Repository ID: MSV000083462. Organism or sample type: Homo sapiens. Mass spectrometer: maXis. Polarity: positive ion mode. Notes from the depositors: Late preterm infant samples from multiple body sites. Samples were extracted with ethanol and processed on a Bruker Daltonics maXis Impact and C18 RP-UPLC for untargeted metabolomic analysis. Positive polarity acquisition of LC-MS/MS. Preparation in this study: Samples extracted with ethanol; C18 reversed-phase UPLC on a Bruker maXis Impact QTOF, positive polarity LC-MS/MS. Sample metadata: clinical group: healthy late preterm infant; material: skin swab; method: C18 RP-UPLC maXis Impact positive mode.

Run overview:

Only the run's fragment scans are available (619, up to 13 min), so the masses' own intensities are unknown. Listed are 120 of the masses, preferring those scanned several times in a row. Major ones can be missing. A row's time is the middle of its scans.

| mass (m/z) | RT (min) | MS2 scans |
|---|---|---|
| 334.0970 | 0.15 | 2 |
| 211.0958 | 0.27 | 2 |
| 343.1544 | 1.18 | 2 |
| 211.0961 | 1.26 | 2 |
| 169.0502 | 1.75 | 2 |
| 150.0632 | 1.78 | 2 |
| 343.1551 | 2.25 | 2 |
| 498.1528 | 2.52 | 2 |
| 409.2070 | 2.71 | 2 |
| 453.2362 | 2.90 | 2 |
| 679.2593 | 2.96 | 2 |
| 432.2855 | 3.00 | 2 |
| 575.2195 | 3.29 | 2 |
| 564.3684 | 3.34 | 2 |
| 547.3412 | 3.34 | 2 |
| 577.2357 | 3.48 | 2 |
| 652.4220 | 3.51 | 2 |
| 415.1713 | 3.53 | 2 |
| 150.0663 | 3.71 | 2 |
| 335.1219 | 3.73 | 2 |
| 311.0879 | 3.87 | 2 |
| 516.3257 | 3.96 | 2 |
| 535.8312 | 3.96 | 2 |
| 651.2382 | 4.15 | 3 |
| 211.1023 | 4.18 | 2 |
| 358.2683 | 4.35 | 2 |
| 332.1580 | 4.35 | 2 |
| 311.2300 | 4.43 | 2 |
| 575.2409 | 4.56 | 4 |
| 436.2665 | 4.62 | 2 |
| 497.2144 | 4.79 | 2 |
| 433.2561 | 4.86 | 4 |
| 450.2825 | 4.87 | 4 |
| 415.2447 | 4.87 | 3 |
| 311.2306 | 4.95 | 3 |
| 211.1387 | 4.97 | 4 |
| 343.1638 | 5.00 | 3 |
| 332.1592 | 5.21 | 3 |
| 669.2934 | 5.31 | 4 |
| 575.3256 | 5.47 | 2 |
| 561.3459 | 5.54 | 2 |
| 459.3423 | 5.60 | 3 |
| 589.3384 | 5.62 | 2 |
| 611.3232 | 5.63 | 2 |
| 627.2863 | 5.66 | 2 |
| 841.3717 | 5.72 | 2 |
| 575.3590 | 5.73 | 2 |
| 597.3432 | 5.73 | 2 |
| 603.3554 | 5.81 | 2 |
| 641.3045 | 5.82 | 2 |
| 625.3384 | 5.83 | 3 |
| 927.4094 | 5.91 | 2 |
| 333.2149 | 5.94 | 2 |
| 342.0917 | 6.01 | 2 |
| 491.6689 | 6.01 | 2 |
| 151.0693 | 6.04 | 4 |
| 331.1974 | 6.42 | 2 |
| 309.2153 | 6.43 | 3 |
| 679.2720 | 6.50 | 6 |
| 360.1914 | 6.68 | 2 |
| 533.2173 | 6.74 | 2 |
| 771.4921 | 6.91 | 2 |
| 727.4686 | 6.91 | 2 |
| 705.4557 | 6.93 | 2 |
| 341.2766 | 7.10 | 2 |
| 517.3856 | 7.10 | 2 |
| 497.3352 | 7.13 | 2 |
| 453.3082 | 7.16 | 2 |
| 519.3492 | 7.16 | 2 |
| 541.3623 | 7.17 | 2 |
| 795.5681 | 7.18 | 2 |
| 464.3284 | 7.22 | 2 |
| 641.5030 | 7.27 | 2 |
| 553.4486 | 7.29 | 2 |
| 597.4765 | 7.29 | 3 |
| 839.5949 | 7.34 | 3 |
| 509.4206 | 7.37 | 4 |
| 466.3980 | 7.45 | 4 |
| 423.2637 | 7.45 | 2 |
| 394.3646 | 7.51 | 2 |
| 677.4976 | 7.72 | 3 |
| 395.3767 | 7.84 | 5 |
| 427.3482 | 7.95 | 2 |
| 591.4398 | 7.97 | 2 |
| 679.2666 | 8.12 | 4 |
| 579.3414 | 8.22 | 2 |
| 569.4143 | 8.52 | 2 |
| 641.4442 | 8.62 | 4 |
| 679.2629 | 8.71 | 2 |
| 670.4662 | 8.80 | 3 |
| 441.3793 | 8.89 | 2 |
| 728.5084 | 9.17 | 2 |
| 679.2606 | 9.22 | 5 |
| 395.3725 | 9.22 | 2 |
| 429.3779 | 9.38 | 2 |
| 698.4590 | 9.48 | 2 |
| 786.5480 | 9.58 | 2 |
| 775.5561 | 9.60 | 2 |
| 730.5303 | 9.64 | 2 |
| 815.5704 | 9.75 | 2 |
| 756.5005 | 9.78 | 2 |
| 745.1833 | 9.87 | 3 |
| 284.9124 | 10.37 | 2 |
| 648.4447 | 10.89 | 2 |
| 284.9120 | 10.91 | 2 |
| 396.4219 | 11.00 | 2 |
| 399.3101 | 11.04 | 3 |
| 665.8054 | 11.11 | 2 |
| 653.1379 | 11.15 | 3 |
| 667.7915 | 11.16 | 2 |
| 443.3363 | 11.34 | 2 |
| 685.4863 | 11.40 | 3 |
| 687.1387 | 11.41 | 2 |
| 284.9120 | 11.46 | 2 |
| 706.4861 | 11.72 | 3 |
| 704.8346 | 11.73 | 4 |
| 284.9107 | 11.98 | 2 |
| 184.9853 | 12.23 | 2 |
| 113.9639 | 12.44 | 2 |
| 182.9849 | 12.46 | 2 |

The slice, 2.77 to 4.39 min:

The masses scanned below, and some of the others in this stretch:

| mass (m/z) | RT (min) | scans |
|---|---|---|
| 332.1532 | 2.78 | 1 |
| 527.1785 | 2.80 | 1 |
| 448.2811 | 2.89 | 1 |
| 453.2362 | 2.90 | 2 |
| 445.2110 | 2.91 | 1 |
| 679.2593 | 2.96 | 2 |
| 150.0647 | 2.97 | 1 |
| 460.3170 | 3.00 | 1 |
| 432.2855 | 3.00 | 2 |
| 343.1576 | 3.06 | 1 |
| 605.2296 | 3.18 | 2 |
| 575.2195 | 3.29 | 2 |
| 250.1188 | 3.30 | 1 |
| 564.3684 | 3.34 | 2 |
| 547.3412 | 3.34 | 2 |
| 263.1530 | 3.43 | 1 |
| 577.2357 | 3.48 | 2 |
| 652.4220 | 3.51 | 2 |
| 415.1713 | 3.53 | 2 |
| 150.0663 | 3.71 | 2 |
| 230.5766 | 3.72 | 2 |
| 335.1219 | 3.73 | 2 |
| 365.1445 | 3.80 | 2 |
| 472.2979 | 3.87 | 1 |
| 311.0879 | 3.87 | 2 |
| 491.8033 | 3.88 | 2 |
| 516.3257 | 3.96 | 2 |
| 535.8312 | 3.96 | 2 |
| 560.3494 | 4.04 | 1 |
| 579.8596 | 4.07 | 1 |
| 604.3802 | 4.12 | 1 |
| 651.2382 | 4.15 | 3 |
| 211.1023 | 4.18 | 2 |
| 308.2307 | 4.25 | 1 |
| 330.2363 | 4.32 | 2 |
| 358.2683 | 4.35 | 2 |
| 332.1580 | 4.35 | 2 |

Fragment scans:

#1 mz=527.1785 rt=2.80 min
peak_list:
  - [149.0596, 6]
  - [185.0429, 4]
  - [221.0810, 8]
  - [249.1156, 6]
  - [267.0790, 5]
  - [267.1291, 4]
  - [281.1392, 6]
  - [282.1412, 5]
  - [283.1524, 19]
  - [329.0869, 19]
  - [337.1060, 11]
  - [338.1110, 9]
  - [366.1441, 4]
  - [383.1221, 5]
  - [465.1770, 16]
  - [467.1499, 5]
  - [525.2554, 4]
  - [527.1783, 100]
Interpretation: Likely formula C22H32O13 ([M+Na]+, ion C22H32NaO13+). Class: Saccharolipids. This scan alone may not settle the call.
Assigned peaks:
149.0596 = C9H9O2+
337.1060 = C20H17O5+
383.1221 = C14H23O12+
465.1770 = C21H30NaO10+ (loss of CH2O3)
467.1499 = C20H28NaO11+ (loss of C2H4O2)
527.1783 = C22H32NaO13+ (precursor)
Chance of each structure for C22H32O13 [M+Na]+:
COc1cc(CC(O)CO)ccc1OC1OC(COC(=O)CC(C)(O)CC(=O)O)C(O)C(O)C1O (in silico) (0.13)
other (0.87)

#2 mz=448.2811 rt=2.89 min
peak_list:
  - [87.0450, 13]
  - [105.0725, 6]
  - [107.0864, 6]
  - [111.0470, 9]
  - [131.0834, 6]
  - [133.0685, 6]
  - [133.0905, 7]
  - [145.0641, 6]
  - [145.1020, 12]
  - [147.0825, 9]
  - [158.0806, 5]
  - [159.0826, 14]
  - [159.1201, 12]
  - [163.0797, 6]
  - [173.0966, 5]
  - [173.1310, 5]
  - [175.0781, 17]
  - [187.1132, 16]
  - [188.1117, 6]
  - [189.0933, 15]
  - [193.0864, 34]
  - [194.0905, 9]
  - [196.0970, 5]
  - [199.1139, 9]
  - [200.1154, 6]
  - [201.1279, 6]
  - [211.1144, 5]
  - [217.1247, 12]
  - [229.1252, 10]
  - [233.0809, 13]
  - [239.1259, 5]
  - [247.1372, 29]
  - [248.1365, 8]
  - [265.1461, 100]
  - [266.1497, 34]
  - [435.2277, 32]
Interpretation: By mass alone: 107.0864 C8H11+, 87.0450 C4H7O2+.

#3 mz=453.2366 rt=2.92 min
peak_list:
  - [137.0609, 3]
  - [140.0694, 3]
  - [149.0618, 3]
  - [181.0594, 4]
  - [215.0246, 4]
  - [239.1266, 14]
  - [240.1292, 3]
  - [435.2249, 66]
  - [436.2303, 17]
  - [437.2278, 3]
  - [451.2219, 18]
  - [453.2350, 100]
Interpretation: Ion formula probably C19H34N4NaO7+. This ion alone may not settle the call.
Assigned peaks:
137.0609 = C8H9O2+
149.0618 = C9H9O2+
435.2249 = C19H32N4NaO6+ (loss of H2O)
453.2350 = C19H34N4NaO7+ (precursor)

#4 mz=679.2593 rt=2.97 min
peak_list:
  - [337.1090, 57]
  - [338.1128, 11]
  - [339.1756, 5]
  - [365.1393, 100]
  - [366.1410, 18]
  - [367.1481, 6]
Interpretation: Formula candidates: C33H43O15+ 0.45; C31H44NaO15+ 0.10.

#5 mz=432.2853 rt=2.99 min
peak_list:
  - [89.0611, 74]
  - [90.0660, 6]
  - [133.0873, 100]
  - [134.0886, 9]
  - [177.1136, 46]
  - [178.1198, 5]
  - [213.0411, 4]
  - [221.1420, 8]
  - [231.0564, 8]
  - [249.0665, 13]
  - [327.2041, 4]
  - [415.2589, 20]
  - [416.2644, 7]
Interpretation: [M+NH4]+ of C18H38O10, probably Nonaethylene glycol, OCCOCCOCCOCCOCCOCCOCCOCCOCCO. Class: Organooxygen compounds.
Assigned peaks:
89.0611 = C4H9O2+ (piece *CCOCCO)
133.0873 = C6H13O3+ (piece *CCOCCOCCO)
177.1136 = C8H17O4+ (piece *CCOCCOCCOCCO)
327.2041 = C14H31O8+ (piece *OCCOCCOCCOCCOCCOCCOCCO)
415.2589 = C18H39O10+ (loss of NH3)
Chance of each structure for C18H38O10 [M+NH4]+:
Nonaethylene glycol, OCCOCCOCCOCCOCCOCCOCCOCCOCCO (0.85)
other (0.15)

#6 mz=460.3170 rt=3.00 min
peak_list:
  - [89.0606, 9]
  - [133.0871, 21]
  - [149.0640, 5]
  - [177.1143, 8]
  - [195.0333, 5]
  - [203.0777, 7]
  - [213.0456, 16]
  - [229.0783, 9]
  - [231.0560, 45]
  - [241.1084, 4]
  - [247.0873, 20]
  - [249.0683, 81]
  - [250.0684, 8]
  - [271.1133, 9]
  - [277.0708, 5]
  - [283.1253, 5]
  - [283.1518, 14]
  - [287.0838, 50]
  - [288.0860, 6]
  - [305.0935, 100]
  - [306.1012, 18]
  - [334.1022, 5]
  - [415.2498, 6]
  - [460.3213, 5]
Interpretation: Ion formula probably C20H46NO10+. This scan alone may not settle the call. Some main peaks are unassigned, so the spectrum may be mixed.

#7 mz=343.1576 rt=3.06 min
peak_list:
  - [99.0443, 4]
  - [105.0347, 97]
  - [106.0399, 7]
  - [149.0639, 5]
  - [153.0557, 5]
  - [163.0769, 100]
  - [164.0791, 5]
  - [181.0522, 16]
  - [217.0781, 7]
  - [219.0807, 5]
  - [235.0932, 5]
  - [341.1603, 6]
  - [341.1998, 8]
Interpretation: Likely Di(propylene glycol) dibenzoate, CC(COCC(C)OC(=O)c1ccccc1)OC(=O)c1ccccc1 or a close isomer (C20H22O5, [M+H]+). This scan alone may not settle the call.
Assigned peaks:
99.0443 = C5H7O2+
105.0347 = C7H5O+
153.0557 = C8H9O3+
163.0769 = C10H11O2+
Chance of each structure for C20H22O5 [M+H]+:
Di(propylene glycol) dibenzoate, CC(COCC(C)OC(=O)c1ccccc1)OC(=O)c1ccccc1 (0.42)
3-(3-benzoyloxypropoxy)propyl benzoate, O=C(OCCCOCCCOC(=O)c1ccccc1)c1ccccc1 (0.09)
2-(2-benzoyloxypropoxy)propyl benzoate, CC(COC(=O)c1ccccc1)OCC(C)OC(=O)c1ccccc1 (0.08)
3-(2-benzoyloxypropoxy)propyl benzoate, CC(COCCCOC(=O)c1ccccc1)OC(=O)c1ccccc1 (0.04)
other (0.37)

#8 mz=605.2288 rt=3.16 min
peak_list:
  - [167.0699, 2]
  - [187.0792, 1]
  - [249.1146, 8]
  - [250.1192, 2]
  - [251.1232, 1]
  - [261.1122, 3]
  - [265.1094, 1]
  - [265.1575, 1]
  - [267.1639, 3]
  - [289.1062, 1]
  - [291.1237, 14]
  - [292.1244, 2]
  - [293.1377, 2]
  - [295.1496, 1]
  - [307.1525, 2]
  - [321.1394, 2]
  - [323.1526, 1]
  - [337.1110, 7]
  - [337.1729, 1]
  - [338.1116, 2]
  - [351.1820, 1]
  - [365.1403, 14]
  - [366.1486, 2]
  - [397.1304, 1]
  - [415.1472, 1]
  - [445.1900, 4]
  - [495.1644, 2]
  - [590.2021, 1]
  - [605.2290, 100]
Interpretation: Likely formula C28H38O13 ([M+Na]+, ion C28H38NaO13+). This scan alone may not settle the call.
Assigned peaks:
249.1146 = C14H17O4+
265.1094 = C14H17O5+
323.1526 = C17H23O6+

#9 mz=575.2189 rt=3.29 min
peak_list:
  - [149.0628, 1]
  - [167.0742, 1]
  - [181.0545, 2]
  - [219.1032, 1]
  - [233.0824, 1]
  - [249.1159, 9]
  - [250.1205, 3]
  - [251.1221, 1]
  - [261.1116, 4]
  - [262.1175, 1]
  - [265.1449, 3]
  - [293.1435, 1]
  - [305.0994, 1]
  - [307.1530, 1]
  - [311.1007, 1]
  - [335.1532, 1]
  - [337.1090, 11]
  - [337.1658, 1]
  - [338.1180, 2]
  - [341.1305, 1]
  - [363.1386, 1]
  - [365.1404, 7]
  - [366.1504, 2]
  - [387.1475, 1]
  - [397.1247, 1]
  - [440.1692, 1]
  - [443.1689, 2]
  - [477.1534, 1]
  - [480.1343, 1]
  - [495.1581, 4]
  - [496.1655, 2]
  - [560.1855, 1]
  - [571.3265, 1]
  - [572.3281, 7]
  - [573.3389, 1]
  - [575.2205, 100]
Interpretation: Ion formula probably C31H36NaO9+. This scan alone may not settle the call.
Assigned peaks:
219.1032 = C13H15O3+
233.0824 = C13H13O4+
265.1449 = C15H21O4+
335.1532 = C18H23O6+
387.1475 = C21H23O7+
495.1581 = C25H28NaO9+ (loss of C6H8)
575.2205 = C31H36NaO9+ (precursor)

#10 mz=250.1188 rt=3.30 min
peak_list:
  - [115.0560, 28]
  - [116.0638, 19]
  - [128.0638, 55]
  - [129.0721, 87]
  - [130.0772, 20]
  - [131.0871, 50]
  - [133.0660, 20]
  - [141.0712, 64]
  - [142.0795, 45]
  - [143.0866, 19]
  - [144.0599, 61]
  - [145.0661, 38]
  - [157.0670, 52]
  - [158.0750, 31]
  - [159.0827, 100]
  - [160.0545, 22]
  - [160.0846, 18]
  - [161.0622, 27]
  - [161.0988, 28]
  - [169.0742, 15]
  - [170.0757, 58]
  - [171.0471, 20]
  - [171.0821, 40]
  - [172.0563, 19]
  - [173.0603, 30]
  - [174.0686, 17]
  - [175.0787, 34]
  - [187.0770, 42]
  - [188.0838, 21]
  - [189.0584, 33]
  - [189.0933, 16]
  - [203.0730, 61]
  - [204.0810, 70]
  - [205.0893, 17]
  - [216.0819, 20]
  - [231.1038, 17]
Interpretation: Ion formula probably C14H17O4+. What was isolated is the M+1 isotope of that ion.

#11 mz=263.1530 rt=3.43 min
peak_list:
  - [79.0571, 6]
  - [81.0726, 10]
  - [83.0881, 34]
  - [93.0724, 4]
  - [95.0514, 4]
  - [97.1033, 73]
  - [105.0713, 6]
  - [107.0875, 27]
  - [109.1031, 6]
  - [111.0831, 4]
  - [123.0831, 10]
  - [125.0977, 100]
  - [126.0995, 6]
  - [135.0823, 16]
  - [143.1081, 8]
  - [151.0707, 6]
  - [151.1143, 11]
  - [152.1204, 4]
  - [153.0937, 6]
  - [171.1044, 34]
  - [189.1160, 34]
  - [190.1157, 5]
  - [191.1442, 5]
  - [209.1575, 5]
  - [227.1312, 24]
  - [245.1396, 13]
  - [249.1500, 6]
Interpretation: Precursor loses 2 H2O to 227.1312, C6H12O6 to 83.0881. By mass alone: 109.1031 C8H13+, 107.0875 C8H11+.

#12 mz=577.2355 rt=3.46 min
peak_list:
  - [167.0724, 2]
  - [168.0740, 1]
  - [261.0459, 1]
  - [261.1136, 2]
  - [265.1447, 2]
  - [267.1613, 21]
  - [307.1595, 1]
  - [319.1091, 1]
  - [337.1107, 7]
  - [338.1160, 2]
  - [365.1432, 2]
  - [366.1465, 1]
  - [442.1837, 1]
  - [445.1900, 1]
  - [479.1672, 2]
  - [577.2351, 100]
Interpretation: Formula candidates: C27H37N4O8S+ 0.20.

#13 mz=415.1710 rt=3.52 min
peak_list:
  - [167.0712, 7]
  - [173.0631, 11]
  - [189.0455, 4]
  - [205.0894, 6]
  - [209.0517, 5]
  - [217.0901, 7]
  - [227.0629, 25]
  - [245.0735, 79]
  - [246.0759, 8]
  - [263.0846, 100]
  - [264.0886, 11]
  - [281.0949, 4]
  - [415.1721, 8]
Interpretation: Formula candidates: C22H27N2O4S+ 0.13.

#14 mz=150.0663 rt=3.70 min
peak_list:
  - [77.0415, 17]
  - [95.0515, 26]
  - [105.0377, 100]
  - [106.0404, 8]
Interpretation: Likely formula C7H7N3O ([M+H]+, ion C7H8N3O+). Some main peaks are unassigned, so the spectrum may be mixed.

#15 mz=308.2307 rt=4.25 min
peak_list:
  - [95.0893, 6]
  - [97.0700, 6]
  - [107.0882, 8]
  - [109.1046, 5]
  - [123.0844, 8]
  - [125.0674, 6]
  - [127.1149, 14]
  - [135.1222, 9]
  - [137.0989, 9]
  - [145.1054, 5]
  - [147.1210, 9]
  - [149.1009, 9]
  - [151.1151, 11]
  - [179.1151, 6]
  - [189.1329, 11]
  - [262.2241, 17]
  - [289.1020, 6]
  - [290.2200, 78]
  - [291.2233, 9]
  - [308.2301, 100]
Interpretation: Precursor loses H2O to 290.2200, CH2O2 to 262.2241. Formula candidates: C17H30N3O2+ 0.24.

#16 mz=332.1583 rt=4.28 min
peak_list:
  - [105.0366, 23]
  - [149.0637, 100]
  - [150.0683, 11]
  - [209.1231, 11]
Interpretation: Ion formula probably C17H22N3O4+. This ion alone may not settle the call. Some main peaks are unassigned, so the spectrum may be mixed.

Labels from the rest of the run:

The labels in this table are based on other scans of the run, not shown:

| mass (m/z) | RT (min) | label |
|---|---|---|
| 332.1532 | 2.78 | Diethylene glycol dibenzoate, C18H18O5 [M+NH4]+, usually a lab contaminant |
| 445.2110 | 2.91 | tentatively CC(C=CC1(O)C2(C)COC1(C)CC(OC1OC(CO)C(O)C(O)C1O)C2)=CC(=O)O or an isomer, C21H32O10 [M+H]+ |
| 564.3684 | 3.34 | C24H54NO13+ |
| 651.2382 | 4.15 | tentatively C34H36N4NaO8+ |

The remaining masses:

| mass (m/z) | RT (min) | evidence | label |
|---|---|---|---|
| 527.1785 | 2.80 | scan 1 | probably C22H32O13 [M+Na]+ |
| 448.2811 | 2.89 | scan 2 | no label |
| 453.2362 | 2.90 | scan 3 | tentatively C19H34N4NaO7+ |
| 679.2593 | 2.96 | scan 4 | no label |
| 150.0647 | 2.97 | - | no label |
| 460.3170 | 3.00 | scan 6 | tentatively C20H46NO10+ (the spectrum may be mixed) |
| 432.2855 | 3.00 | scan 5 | likely Nonaethylene glycol, C18H38O10 [M+NH4]+, usually a lab contaminant |
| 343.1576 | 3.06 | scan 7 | likely Di(propylene glycol) dibenzoate or an isomer, C20H22O5 [M+H]+, usually a lab contaminant |
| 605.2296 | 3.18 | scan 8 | probably C28H38O13 [M+Na]+ |
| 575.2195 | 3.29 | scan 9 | tentatively C31H36NaO9+ |
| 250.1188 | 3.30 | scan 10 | perhaps an isotope peak of C14H17O4+ |
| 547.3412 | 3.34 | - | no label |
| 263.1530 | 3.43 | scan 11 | no label |
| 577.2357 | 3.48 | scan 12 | no label |
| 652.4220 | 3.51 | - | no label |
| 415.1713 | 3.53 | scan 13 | no label |
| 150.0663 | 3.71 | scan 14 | probably C7H7N3O [M+H]+ (the spectrum may be mixed) |
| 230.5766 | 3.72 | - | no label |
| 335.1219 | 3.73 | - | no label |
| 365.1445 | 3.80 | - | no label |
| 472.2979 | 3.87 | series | likely an ethoxylated polymer, in a series 44.026 Da apart in neutral mass |
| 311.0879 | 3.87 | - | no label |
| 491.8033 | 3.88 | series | likely an ethoxylated polymer, in a series 44.026 Da apart in neutral mass |
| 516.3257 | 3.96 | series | likely an ethoxylated polymer, in a series 44.026 Da apart in neutral mass |
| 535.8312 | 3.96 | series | likely an ethoxylated polymer, in a series 44.026 Da apart in neutral mass |
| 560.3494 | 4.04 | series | likely an ethoxylated polymer, in a series 44.026 Da apart in neutral mass |
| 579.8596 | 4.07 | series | likely an ethoxylated polymer, in a series 44.026 Da apart in neutral mass |
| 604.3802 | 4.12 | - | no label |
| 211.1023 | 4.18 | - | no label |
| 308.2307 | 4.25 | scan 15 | no label |
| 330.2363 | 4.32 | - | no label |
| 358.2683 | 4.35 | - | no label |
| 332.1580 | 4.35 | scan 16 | tentatively C17H22N3O4+ (the spectrum may be mixed) |